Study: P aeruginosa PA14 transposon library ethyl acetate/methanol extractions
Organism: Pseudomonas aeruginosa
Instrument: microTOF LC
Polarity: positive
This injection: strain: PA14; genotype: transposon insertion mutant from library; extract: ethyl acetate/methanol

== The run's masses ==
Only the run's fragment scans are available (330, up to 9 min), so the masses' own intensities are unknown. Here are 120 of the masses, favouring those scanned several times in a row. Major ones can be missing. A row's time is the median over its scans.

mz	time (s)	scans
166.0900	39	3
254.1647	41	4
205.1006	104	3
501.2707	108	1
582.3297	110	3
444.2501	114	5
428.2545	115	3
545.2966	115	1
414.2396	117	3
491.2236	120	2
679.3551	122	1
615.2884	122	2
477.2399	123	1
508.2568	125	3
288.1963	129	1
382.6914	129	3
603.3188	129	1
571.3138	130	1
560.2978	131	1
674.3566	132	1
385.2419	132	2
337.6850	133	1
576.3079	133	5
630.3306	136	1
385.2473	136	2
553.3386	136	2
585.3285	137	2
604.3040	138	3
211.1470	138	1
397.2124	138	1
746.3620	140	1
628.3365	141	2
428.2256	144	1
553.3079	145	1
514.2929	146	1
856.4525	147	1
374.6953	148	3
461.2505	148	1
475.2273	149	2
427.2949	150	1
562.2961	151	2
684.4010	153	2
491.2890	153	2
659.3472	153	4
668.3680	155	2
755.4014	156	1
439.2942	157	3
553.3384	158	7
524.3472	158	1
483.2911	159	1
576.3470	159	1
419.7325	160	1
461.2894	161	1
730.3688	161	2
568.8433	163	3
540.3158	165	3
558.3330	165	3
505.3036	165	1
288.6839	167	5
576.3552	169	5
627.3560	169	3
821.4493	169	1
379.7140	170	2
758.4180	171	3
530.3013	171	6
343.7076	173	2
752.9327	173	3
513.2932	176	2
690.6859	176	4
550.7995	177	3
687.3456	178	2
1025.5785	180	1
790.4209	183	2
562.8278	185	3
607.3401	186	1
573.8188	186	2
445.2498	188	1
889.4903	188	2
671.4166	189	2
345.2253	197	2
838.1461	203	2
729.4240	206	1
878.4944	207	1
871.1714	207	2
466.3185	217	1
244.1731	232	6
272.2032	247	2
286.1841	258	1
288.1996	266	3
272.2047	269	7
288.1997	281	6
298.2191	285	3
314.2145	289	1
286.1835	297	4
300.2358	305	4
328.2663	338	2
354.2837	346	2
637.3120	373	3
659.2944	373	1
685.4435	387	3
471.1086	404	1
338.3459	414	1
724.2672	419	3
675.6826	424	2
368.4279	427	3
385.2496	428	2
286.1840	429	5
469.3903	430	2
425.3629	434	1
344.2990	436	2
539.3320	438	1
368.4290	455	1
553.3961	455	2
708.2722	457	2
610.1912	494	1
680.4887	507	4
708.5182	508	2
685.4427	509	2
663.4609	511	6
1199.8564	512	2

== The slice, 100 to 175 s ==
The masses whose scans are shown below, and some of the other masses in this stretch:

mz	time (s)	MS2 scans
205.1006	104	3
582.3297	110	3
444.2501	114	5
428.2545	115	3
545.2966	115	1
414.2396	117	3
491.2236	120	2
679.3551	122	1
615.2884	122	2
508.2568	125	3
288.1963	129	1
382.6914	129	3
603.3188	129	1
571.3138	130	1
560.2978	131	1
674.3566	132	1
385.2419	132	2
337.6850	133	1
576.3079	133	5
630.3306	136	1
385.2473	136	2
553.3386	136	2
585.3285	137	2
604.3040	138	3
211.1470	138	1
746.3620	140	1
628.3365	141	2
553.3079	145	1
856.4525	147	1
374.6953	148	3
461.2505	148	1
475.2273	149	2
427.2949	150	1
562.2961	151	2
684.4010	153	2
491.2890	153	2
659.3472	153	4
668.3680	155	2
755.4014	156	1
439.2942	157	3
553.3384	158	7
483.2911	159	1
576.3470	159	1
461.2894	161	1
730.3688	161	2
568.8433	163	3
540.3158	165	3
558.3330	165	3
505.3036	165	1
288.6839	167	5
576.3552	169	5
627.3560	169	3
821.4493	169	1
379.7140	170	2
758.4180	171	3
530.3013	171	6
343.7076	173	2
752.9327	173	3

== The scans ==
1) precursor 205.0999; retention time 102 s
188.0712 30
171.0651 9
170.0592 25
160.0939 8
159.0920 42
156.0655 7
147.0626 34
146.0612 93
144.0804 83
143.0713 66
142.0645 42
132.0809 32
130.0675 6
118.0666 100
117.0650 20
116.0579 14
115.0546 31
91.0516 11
Likely Tryptophan, NC(Cc1c[nH]c2ccccc12)C(=O)O (C11H12N2O2, [M+H]+).
Annotated peaks: m/z 91.0516 C2H7N2O2+ | m/z 115.0546 C9H7+ (loss of C2H6N2O2) | m/z 117.0650 C4H9N2O2+ (loss of C7H4) | m/z 118.0666 C8H8N+ (piece *c1c[nH]c2ccccc12) | m/z 132.0809 C9H10N+ (piece *Cc1c[nH]c2ccccc12) | m/z 142.0645 C10H8N+ (loss of CH5NO2) | m/z 144.0804 C10H10N+ (loss of CH3NO2) | m/z 146.0612 C9H8NO+ (loss of C2H5NO) | m/z 159.0920 C10H11N2+ tryptophan immonium | m/z 170.0592 C11H8NO+ (loss of H2O + NH3) | m/z 188.0712 C11H10NO2+ (loss of NH3)
Possible structures for C11H12N2O2 [M+H]+ (probability): Tryptophan, NC(Cc1c[nH]c2ccccc12)C(=O)O 0.70 | not listed 0.30

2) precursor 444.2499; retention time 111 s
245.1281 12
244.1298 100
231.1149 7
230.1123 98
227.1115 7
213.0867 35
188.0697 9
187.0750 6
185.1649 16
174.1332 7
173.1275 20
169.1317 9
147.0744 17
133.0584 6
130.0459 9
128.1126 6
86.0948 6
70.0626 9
Ion formula probably C19H34N5O7+. A better scan would help confirm this.
Annotated peaks: m/z 86.0948 C5H12N+ | m/z 173.1275 C8H17N2O2+ | m/z 185.1649 C10H21N2O+ | m/z 187.0750 C12H11O2+ | m/z 188.0697 C11H10NO2+ | m/z 213.0867 C9H13N2O4+ | m/z 230.1123 C9H16N3O4+ | m/z 244.1298 C10H18N3O4+

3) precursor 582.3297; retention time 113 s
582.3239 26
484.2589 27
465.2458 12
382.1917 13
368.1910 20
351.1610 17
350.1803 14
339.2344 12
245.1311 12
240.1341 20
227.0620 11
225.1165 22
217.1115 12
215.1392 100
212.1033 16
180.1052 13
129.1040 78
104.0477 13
Ion C26H44N7O8+, likely [M+H]+ of C26H43N7O8; structure open. A better scan would help confirm this.
Annotated peaks: m/z 104.0477 C7H6N+ | m/z 129.1040 C6H13N2O+ | m/z 212.1033 C9H14N3O3+ | m/z 215.1392 C10H19N2O3+ | m/z 240.1341 C11H18N3O3+ | m/z 351.1610 C11H23N6O7+ | m/z 382.1917 C13H28N5O8+ | m/z 484.2589 C25H34N5O5+ | m/z 582.3239 C26H44N7O8+ (precursor)

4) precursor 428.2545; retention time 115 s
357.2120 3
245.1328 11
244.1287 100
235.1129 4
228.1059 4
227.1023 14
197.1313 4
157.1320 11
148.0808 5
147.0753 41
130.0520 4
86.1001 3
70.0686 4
Ion C19H34N5O6+, likely [M+H]+ of C19H33N5O6; structure open. A better scan would help confirm this.
Annotated peaks: m/z 147.0753 C5H11N2O3+ | m/z 197.1313 C15H17+ | m/z 227.1023 C10H15N2O4+ | m/z 244.1287 C10H18N3O4+
Possible structures for C19H33N5O6 [M+H]+ (probability): CCC(C)C(NC(=O)C(C)N)C(=O)N1CCCC1C(=O)NC(CCC(N)=O)C(=O)O (in silico) 0.11 | CC(C)CC(NC(=O)C(C)N)C(=O)N1CCCC1C(=O)NC(CCC(N)=O)C(=O)O (in silico) 0.07 | not listed 0.82

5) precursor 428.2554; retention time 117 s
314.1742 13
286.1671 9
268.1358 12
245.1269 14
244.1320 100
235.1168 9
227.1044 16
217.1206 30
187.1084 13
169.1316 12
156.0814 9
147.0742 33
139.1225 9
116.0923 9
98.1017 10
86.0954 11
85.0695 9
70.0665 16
Ion C19H34N5O6+, likely [M+H]+ of C19H33N5O6; structure open. A better scan would help confirm this.
Annotated peaks: m/z 70.0665 C4H8N+ | m/z 86.0954 C5H12N+ | m/z 139.1225 C8H15N2+ | m/z 156.0814 C11H10N+ | m/z 187.1084 C8H15N2O3+ | m/z 244.1320 C10H18N3O4+ | m/z 245.1269 C9H17N4O4+ | m/z 268.1358 C17H18NO2+
Possible structures for C19H33N5O6 [M+H]+ (probability): CCC(C)C(NC(=O)C(C)N)C(=O)N1CCCC1C(=O)NC(CCC(N)=O)C(=O)O (in silico) 0.09 | CC(C)CC(NC(=O)C(C)N)C(=O)N1CCCC1C(=O)NC(CCC(N)=O)C(=O)O (in silico) 0.06 | not listed 0.85

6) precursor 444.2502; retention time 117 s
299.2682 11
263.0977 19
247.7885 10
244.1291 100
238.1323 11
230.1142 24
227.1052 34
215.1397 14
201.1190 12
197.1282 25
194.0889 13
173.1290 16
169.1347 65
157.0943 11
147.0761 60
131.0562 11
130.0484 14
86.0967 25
Ion C19H34N5O7+, likely [M+H]+ of C19H33N5O7; structure open. A better scan would help confirm this.
Annotated peaks: m/z 86.0967 C5H12N+ | m/z 147.0761 C5H11N2O3+ | m/z 169.1347 C9H17N2O+ | m/z 173.1290 C8H17N2O2+ | m/z 197.1282 C10H17N2O2+ | m/z 215.1397 C10H19N2O3+ | m/z 230.1142 C9H16N3O4+ | m/z 244.1291 C10H18N3O4+ | m/z 263.0977 C8H15N4O6+
Possible structures for C19H33N5O7 [M+H]+ (probability): CC(C)C(NC(=O)C(N)C(C)O)C(=O)N1CCCC1C(=O)NC(CCC(N)=O)C(=O)O (in silico) 0.06 | CCC(C)C(NC(=O)C(N)CO)C(=O)N1CCCC1C(=O)NC(CCC(N)=O)C(=O)O (in silico) 0.04 | not listed 0.90

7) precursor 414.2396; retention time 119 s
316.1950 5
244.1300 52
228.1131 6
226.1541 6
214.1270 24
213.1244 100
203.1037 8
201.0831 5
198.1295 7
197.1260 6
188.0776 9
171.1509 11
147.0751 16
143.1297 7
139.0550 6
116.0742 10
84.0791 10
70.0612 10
Ion formula probably C18H32N5O6+. A better scan would help confirm this.
Annotated peaks: m/z 84.0791 C5H10N+ | m/z 139.0550 C11H7+ | m/z 143.1297 C6H15N4+ | m/z 171.1509 C9H19N2O+ | m/z 188.0776 C5H10N5O3+ | m/z 197.1260 C5H17N4O4+ | m/z 198.1295 C14H16N+ | m/z 203.1037 C8H15N2O4+ | m/z 213.1244 C10H17N2O3+ | m/z 226.1541 C11H20N3O2+ | m/z 244.1300 C10H18N3O4+ | m/z 316.1950 C13H26N5O4+ (loss of C5H6O2)

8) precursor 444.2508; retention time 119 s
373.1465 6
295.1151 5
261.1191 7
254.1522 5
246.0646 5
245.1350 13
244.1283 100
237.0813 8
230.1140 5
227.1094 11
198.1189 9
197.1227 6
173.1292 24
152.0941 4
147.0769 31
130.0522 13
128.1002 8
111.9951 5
Ion C19H34N5O7+, likely [M+H]+ of C19H33N5O7; structure open. A better scan would help confirm this.
Annotated peaks: m/z 147.0769 C5H11N2O3+ | m/z 152.0941 C6H10N5+ | m/z 173.1292 C8H17N2O2+ | m/z 197.1227 C5H17N4O4+ | m/z 230.1140 C9H16N3O4+ | m/z 237.0813 C6H13N4O6+ | m/z 244.1283 C10H18N3O4+ | m/z 261.1191 C9H17N4O5+ | m/z 295.1151 C15H19O6+
Possible structures for C19H33N5O7 [M+H]+ (probability): CC(C)C(NC(=O)C(N)C(C)O)C(=O)N1CCCC1C(=O)NC(CCC(N)=O)C(=O)O (in silico) 0.06 | CCC(C)C(NC(=O)C(N)CO)C(=O)N1CCCC1C(=O)NC(CCC(N)=O)C(=O)O (in silico) 0.04 | not listed 0.90

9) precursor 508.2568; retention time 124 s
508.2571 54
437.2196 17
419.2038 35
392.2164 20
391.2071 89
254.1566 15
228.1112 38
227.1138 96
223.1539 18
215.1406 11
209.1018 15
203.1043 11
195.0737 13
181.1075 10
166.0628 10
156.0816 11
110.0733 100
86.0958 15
Ion C22H34N7O7+, likely [M+H]+ of C22H33N7O7; structure open. A better scan would help confirm this.
Annotated peaks: m/z 86.0958 C5H12N+ | m/z 156.0816 C11H10N+ | m/z 391.2071 C18H27N6O4+ | m/z 419.2038 C19H27N6O5+ (loss of C3H7NO2) | m/z 508.2571 C22H34N7O7+ (precursor)
Possible structures for C22H33N7O7 [M+H]+ (probability): CC(C)CC(NC(=O)CNC(=O)C1CCC(=O)N1)C(=O)NC(Cc1cnc[nH]1)C(=O)NC(C)C(=O)O (in silico) 0.09 | CCC(C)C(NC(=O)CNC(=O)C1CCC(=O)N1)C(=O)NC(Cc1cnc[nH]1)C(=O)NC(C)C(=O)O (in silico) 0.05 | not listed 0.86

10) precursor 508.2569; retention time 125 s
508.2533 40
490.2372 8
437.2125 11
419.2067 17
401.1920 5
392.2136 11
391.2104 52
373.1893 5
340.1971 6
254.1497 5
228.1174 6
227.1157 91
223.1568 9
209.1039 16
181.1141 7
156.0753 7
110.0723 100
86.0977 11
Ion formula probably C22H34N7O7+. A better scan would help confirm this.
Annotated peaks: m/z 86.0977 C5H12N+ | m/z 110.0723 C5H8N3+ | m/z 254.1497 C12H20N3O3+ | m/z 373.1893 C19H25N4O4+ | m/z 391.2104 C18H27N6O4+ | m/z 401.1920 C19H25N6O4+ | m/z 437.2125 C19H29N6O6+ (loss of C3H5NO) | m/z 490.2372 C22H32N7O6+ (loss of H2O) | m/z 508.2533 C22H34N7O7+ (precursor)
Possible structures for C22H33N7O7 [M+H]+ (probability): CC(C)CC(NC(=O)CNC(=O)C1CCC(=O)N1)C(=O)NC(Cc1cnc[nH]1)C(=O)NC(C)C(=O)O (in silico) 0.08 | CCC(C)C(NC(=O)CNC(=O)C1CCC(=O)N1)C(=O)NC(Cc1cnc[nH]1)C(=O)NC(C)C(=O)O (in silico) 0.05 | not listed 0.87

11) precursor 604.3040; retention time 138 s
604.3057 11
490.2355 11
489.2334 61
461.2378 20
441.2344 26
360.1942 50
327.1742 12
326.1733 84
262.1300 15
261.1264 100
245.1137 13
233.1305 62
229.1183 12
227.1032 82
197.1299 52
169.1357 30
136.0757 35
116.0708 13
Likely beta-casochemotide-1, CC(C)C(NC(=O)C1CCCN1C(=O)C(N)Cc1ccc(O)cc1)C(=O)NC(CCC(=O)O)C(=O)N1CCCC1C(=O)O or a close isomer (C29H41N5O9, [M+H]+). Class: Polypeptides.
Annotated peaks: m/z 116.0708 C5H10NO2+ | m/z 136.0757 C8H10NO+ | m/z 197.1299 C10H17N2O2+ | m/z 227.1032 C10H15N2O4+ | m/z 229.1183 C10H17N2O4+ | m/z 245.1137 C10H17N2O5+ | m/z 461.2378 C23H33N4O6+ | m/z 489.2334 C24H33N4O7+

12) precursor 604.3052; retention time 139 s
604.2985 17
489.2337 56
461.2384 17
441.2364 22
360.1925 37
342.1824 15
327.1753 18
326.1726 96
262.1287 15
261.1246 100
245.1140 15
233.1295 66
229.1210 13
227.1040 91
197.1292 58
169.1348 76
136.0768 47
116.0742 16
Ion C29H42N5O9+, likely [M+H]+ of C29H41N5O9; structure open. A better scan would help confirm this.
Annotated peaks: m/z 136.0768 C8H10NO+ | m/z 169.1348 C9H17N2O+ | m/z 197.1292 C10H17N2O2+ | m/z 229.1210 C15H17O2+ | m/z 233.1295 C13H17N2O2+ | m/z 245.1140 C10H17N2O5+ | m/z 342.1824 C19H24N3O3+ | m/z 489.2337 C24H33N4O7+ | m/z 604.2985 C29H42N5O9+ (precursor)
Possible structures for C29H41N5O9 [M+H]+ (probability): beta-casochemotide-1, CC(C)C(NC(=O)C1CCCN1C(=O)C(N)Cc1ccc(O)cc1)C(=O)NC(CCC(=O)O)C(=O)N1CCCC1C(=O)O 0.33 | not listed 0.67

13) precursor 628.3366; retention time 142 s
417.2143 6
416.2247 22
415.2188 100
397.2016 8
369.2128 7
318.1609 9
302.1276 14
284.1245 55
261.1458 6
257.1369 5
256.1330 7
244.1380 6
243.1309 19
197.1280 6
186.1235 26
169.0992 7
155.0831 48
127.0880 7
Ion C27H46N7O10+, likely [M+H]+ of C27H45N7O10; structure open. A better scan would help confirm this.
Annotated peaks: m/z 127.0880 C6H11N2O+ | m/z 155.0831 C7H11N2O2+ | m/z 169.0992 C13H13+ | m/z 186.1235 C8H16N3O2+ | m/z 197.1280 C10H17N2O2+ | m/z 243.1309 C6H19N4O6+

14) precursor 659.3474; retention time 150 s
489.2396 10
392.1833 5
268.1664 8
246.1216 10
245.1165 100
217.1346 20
Likely CC(NC(=O)C(N)C(C)C)C(=O)N1CCCC1C(=O)NC(Cc1ccccc1)C(=O)N1CCCC1C(=O)NC(CCC(=O)O)C(=O)O or a close isomer (C32H46N6O9, [M+H]+).
Annotated peaks: m/z 217.1346 C13H17N2O+

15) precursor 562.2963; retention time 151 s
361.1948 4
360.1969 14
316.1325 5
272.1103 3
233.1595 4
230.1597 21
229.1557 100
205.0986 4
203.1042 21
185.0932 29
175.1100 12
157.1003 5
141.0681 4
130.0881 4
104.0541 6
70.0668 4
Ion C24H44N5O8S+, likely [M+H]+ of C24H43N5O8S; structure open.
Annotated peaks: m/z 70.0668 C4H8N+ | m/z 104.0541 C4H10NS+ | m/z 130.0881 C6H12NO2+ | m/z 157.1003 C12H13+ | m/z 185.0932 C8H13N2O3+ | m/z 229.1557 C11H21N2O3+ | m/z 316.1325 C13H22N3O4S+

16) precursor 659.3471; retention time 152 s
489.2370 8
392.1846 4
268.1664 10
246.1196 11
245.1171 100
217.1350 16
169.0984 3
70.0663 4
Likely CC(NC(=O)C(N)C(C)C)C(=O)N1CCCC1C(=O)NC(Cc1ccccc1)C(=O)N1CCCC1C(=O)NC(CCC(=O)O)C(=O)O or a close isomer (C32H46N6O9, [M+H]+). Class: Carboxylic acids and derivatives.
Annotated peaks: m/z 217.1350 C13H17N2O+

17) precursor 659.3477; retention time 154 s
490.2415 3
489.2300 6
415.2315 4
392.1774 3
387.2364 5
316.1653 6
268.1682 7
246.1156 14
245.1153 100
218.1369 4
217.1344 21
Likely CC(NC(=O)C(N)C(C)C)C(=O)N1CCCC1C(=O)NC(Cc1ccccc1)C(=O)N1CCCC1C(=O)NC(CCC(=O)O)C(=O)O or a close isomer (C32H46N6O9, [M+H]+). Class: Carboxylic acids and derivatives.
Annotated peaks: m/z 217.1344 C13H17N2O+ | m/z 316.1653 C17H22N3O3+

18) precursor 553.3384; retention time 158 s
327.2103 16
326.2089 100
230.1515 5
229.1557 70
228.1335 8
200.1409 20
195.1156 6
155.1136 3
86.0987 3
[M+H]+ of C26H44N6O7; a weak lead is CCC(C)C(NC(=O)C(N)CC(N)=O)C(=O)N1CCCC1C(=O)N1CCCC1C(=O)NC(CC(C)C)C(=O)O or something close to it. A better scan would help confirm this.
Annotated peaks: m/z 195.1156 C15H15+ | m/z 228.1335 C10H18N3O3+ | m/z 229.1557 C11H21N2O3+
Possible structures for C26H44N6O7 [M+H]+ (probability): CCC(C)C(NC(=O)C(N)CC(N)=O)C(=O)N1CCCC1C(=O)N1CCCC1C(=O)NC(CC(C)C)C(=O)O 0.28 | CCC(C)C(NC(=O)C1CCCN1C(=O)C1CCCN1C(=O)C(NC(=O)C(N)CC(N)=O)C(C)CC)C(=O)O (in silico) 0.08 | not listed 0.64

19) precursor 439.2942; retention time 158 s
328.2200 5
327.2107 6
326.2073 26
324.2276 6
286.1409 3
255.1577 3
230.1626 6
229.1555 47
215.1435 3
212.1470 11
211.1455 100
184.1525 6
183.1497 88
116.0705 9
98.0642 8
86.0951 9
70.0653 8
Ion C22H39N4O5+, likely [M+H]+ of C22H38N4O5; structure open. A better scan would help confirm this.
Annotated peaks: m/z 70.0653 C4H8N+ | m/z 86.0951 C5H12N+ | m/z 116.0705 C5H10NO2+ | m/z 183.1497 C10H19N2O+ | m/z 211.1455 C11H19N2O2+ | m/z 229.1555 C11H21N2O3+ | m/z 324.2276 C17H30N3O3+ | m/z 326.2073 C16H28N3O4+ | m/z 328.2200 C16H30N3O4+

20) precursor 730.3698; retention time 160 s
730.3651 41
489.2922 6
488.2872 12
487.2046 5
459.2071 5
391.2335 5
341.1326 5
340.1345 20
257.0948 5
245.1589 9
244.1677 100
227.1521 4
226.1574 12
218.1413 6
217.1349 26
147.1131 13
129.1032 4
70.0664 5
Ion C35H52N7O8S+, likely [M+H]+ of C35H51N7O8S; structure open. A better scan would help confirm this.
Annotated peaks: m/z 70.0664 C4H8N+ | m/z 129.1032 C6H13N2O+ | m/z 147.1131 C6H15N2O2+ | m/z 730.3651 C35H52N7O8S+ (precursor)
Possible structures for C35H51N7O8S [M+H]+ (probability): CSCCC(NC(=O)C1CCC(=O)N1)C(=O)N1CCCC1C(=O)NC(Cc1ccccc1)C(=O)N1CCCC1C(=O)NC(CCCCN)C(=O)O (in silico) 0.18 | not listed 0.82

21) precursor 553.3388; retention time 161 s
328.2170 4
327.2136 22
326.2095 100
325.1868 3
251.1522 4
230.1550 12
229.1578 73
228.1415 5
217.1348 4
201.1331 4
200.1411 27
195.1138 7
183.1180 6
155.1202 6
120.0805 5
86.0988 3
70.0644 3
[M+H]+ of C26H44N6O7; a weak lead is CCC(C)C(NC(=O)C(N)CC(N)=O)C(=O)N1CCCC1C(=O)N1CCCC1C(=O)NC(CC(C)C)C(=O)O or something close to it. A better scan would help confirm this.
Annotated peaks: m/z 120.0805 C8H10N+ | m/z 195.1138 C10H15N2O2+ | m/z 217.1348 C13H17N2O+ | m/z 229.1578 C16H21O+ | m/z 230.1550 C15H20NO+
Possible structures for C26H44N6O7 [M+H]+ (probability): CCC(C)C(NC(=O)C(N)CC(N)=O)C(=O)N1CCCC1C(=O)N1CCCC1C(=O)NC(CC(C)C)C(=O)O 0.28 | CCC(C)C(NC(=O)C1CCCN1C(=O)C1CCCN1C(=O)C(NC(=O)C(N)CC(N)=O)C(C)CC)C(=O)O (in silico) 0.08 | not listed 0.64

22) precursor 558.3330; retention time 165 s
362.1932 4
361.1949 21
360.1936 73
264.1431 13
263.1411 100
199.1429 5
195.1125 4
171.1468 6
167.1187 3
Likely CC(C)C(N)C(=O)NC(C(=O)N1CCCC1C(=O)N1CCCC1C(=O)NC(Cc1ccccc1)C(=O)O)C(C)C or a close isomer (C29H43N5O6, [M+H]+). Class: Polypeptides.
Annotated peaks: m/z 199.1429 C10H19N2O2+ | m/z 360.1936 C19H26N3O4+

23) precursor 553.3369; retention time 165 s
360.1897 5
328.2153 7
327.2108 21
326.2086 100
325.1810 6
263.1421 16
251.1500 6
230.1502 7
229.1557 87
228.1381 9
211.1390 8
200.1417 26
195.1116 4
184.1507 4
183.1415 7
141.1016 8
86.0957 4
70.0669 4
[M+H]+ of C26H44N6O7; a weak lead is CCC(C)C(NC(=O)C(N)CC(N)=O)C(=O)N1CCCC1C(=O)N1CCCC1C(=O)NC(CC(C)C)C(=O)O or something close to it. Class: Polypeptides.
Annotated peaks: m/z 70.0669 C4H8N+ | m/z 86.0957 C5H12N+ | m/z 141.1016 C7H13N2O+ | m/z 195.1116 C10H15N2O2+ | m/z 211.1390 C6H19N4O4+ | m/z 228.1381 C15H18NO+ | m/z 229.1557 C11H21N2O3+ | m/z 230.1502 C10H20N3O3+ | m/z 325.1810 C10H25N6O6+
Possible structures for C26H44N6O7 [M+H]+ (probability): CCC(C)C(NC(=O)C(N)CC(N)=O)C(=O)N1CCCC1C(=O)N1CCCC1C(=O)NC(CC(C)C)C(=O)O 0.36 | CCC(C)C(NC(=O)C1CCCN1C(=O)C1CCCN1C(=O)C(NC(=O)C(N)CC(N)=O)C(C)CC)C(=O)O (in silico) 0.05 | CC(C)CC(NC(=O)C1CCCN1C(=O)C1CCCN1C(=O)C(NC(=O)C(N)CCC(N)=O)C(C)C)C(=O)O (in silico) 0.03 | not listed 0.56

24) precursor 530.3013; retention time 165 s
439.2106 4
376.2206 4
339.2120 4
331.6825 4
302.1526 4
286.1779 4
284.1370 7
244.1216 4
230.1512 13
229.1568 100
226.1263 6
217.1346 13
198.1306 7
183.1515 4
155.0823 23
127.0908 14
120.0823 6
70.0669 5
Ion formula probably C27H40N5O6+. A better scan would help confirm this.
Annotated peaks: m/z 70.0669 C4H8N+ | m/z 120.0823 C8H10N+ | m/z 155.0823 C7H11N2O2+ | m/z 217.1346 C13H17N2O+ | m/z 226.1263 C8H20NO6+ | m/z 302.1526 C16H20N3O3+
Possible structures for C27H39N5O6 [M+H]+ (probability): CCC(C)C(NC(=O)C1CCCN1C(=O)CNC(=O)C1CCCN1C(=O)C(N)Cc1ccccc1)C(=O)O 0.23 | CC(C)CC(NC(=O)C1CCCN1C(=O)CNC(=O)C1CCCN1C(=O)C(N)Cc1ccccc1)C(=O)O (in silico) 0.05 | not listed 0.72

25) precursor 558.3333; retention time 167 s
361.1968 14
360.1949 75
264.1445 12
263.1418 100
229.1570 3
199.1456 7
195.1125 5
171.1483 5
Likely CC(C)C(N)C(=O)NC(C(=O)N1CCCC1C(=O)N1CCCC1C(=O)NC(Cc1ccccc1)C(=O)O)C(C)C or a close isomer (C29H43N5O6, [M+H]+).
Annotated peaks: m/z 171.1483 C9H19N2O+ | m/z 195.1125 C10H15N2O2+ | m/z 199.1456 C10H19N2O2+ | m/z 360.1949 C19H26N3O4+

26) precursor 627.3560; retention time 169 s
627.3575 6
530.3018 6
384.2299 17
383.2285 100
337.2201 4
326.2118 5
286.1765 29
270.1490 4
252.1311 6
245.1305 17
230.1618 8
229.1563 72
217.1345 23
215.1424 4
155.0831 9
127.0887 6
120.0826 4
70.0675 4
Likely Isoleucine, L-prolyl-phenylalanyl-prolylglycyl-prolyl-, CCC(C)C(NC(=O)C1CCCN1C(=O)CNC(=O)C1CCCN1C(=O)C(Cc1ccccc1)NC(=O)C1CCCN1)C(=O)O or a close isomer (C32H46N6O7, [M+H]+).
Annotated peaks: m/z 120.0826 C8H10N+ | m/z 155.0831 C7H11N2O2+ | m/z 217.1345 C13H17N2O+ | m/z 252.1311 C7H18N5O5+ | m/z 286.1765 C13H24N3O4+ | m/z 326.2118 C21H28NO2+ | m/z 530.3018 C27H40N5O6+ (loss of C5H7NO)

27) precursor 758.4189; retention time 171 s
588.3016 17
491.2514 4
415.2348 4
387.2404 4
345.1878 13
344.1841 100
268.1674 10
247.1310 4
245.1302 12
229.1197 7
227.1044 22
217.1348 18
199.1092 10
Ion C37H56N7O10+, likely [M+H]+ of C37H55N7O10; structure open.
Annotated peaks: m/z 199.1092 C9H15N2O3+ | m/z 217.1348 C13H17N2O+
Possible structures for C37H55N7O10 [M+H]+ (probability): CC(NC(=O)C(N)C(C)C)C(=O)N1CCCC1C(=O)NC(Cc1ccccc1)C(=O)N1CCCC1C(=O)NC(CCC(=O)O)C(=O)NC(C(=O)O)C(C)C (in silico) 0.22 | not listed 0.78

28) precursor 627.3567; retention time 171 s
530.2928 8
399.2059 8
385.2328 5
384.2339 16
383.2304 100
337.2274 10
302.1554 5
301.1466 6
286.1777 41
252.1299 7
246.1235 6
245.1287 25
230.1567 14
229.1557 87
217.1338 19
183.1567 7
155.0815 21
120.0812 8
[M+H]+ of C32H46N6O7; a weak lead is Isoleucine, L-prolyl-phenylalanyl-prolylglycyl-prolyl-, CCC(C)C(NC(=O)C1CCCN1C(=O)CNC(=O)C1CCCN1C(=O)C(Cc1ccccc1)NC(=O)C1CCCN1)C(=O)O or something close to it.
Annotated peaks: m/z 120.0812 C8H10N+ | m/z 155.0815 C7H11N2O2+ | m/z 217.1338 C13H17N2O+ | m/z 229.1557 C11H21N2O3+ | m/z 245.1287 C14H17N2O2+ | m/z 246.1235 C13H16N3O2+ | m/z 252.1299 C7H18N5O5+ | m/z 302.1554 C21H20NO+ | m/z 399.2059 C21H27N4O4+ | m/z 530.2928 C27H40N5O6+ (loss of C5H7NO)

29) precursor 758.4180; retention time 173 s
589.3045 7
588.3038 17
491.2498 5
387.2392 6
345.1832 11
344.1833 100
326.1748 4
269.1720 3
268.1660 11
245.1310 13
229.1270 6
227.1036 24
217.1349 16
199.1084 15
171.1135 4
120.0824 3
Ion C37H56N7O10+, likely [M+H]+ of C37H55N7O10; structure open. Class: Carboxylic acids and derivatives.
Annotated peaks: m/z 171.1135 C8H15N2O2+ | m/z 199.1084 C9H15N2O3+ | m/z 217.1349 C13H17N2O+ | m/z 268.1660 C13H22N3O3+
Possible structures for C37H55N7O10 [M+H]+ (probability): CC(NC(=O)C(N)C(C)C)C(=O)N1CCCC1C(=O)NC(Cc1ccccc1)C(=O)N1CCCC1C(=O)NC(CCC(=O)O)C(=O)NC(C(=O)O)C(C)C (in silico) 0.22 | not listed 0.78

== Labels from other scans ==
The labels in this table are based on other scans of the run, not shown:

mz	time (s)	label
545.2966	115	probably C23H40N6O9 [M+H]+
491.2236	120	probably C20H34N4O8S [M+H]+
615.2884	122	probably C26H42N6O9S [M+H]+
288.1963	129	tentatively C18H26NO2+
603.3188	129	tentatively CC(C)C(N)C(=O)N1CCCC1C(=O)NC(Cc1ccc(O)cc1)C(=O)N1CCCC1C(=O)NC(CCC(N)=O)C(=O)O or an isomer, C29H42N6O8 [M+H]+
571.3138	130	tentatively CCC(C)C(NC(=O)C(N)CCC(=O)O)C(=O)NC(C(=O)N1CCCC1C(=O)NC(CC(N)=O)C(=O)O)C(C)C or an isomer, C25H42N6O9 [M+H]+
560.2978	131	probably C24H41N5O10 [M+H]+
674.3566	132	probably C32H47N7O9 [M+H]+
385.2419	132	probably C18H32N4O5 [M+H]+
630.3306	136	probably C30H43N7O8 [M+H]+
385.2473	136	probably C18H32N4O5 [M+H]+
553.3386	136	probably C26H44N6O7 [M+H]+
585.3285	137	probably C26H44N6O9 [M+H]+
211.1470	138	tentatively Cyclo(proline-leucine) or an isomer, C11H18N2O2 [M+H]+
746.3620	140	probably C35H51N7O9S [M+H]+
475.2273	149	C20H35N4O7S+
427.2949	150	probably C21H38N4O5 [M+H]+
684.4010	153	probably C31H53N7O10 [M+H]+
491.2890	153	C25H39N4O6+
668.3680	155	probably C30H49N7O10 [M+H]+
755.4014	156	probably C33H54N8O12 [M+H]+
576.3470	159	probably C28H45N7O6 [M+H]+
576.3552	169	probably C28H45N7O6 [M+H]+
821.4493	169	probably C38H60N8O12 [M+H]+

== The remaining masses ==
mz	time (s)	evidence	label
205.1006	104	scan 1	likely Tryptophan, C11H12N2O2 [M+H]+
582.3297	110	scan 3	probably C26H43N7O8 [M+H]+
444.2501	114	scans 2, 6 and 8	probably C19H33N5O7 [M+H]+
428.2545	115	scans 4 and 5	probably C19H33N5O6 [M+H]+
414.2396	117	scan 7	tentatively C18H32N5O6+
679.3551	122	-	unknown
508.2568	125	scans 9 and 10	probably C22H33N7O7 [M+H]+
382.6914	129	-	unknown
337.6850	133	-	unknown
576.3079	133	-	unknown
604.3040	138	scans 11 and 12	likely beta-casochemotide-1 or an isomer, C29H41N5O9 [M+H]+
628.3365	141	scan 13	probably C27H45N7O10 [M+H]+
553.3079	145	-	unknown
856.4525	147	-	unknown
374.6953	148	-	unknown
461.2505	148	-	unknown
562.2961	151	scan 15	probably C24H43N5O8S [M+H]+
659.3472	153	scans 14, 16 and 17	likely CC(NC(=O)C(N)C(C)C)C(=O)N1CCCC1C(=O)NC(Cc1ccccc1)C(=O)N1CCCC1C(=O)NC(CCC(=O)O)C(=O)O or an isomer, C32H46N6O9 [M+H]+
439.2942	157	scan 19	probably C22H38N4O5 [M+H]+
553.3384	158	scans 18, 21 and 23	tentatively CCC(C)C(NC(=O)C(N)CC(N)=O)C(=O)N1CCCC1C(=O)N1CCCC1C(=O)NC(CC(C)C)C(=O)O or an isomer, C26H44N6O7 [M+H]+
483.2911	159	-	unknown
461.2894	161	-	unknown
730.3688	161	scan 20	probably C35H51N7O8S [M+H]+
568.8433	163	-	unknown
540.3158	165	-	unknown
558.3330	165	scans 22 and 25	likely CC(C)C(N)C(=O)NC(C(=O)N1CCCC1C(=O)N1CCCC1C(=O)NC(Cc1ccccc1)C(=O)O)C(C)C or an isomer, C29H43N5O6 [M+H]+
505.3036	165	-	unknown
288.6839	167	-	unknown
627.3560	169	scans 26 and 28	likely Isoleucine, L-prolyl-phenylalanyl-prolylglycyl-prolyl- or an isomer, C32H46N6O7 [M+H]+
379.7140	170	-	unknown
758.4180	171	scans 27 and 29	probably C37H55N7O10 [M+H]+
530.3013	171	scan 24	tentatively C27H40N5O6+
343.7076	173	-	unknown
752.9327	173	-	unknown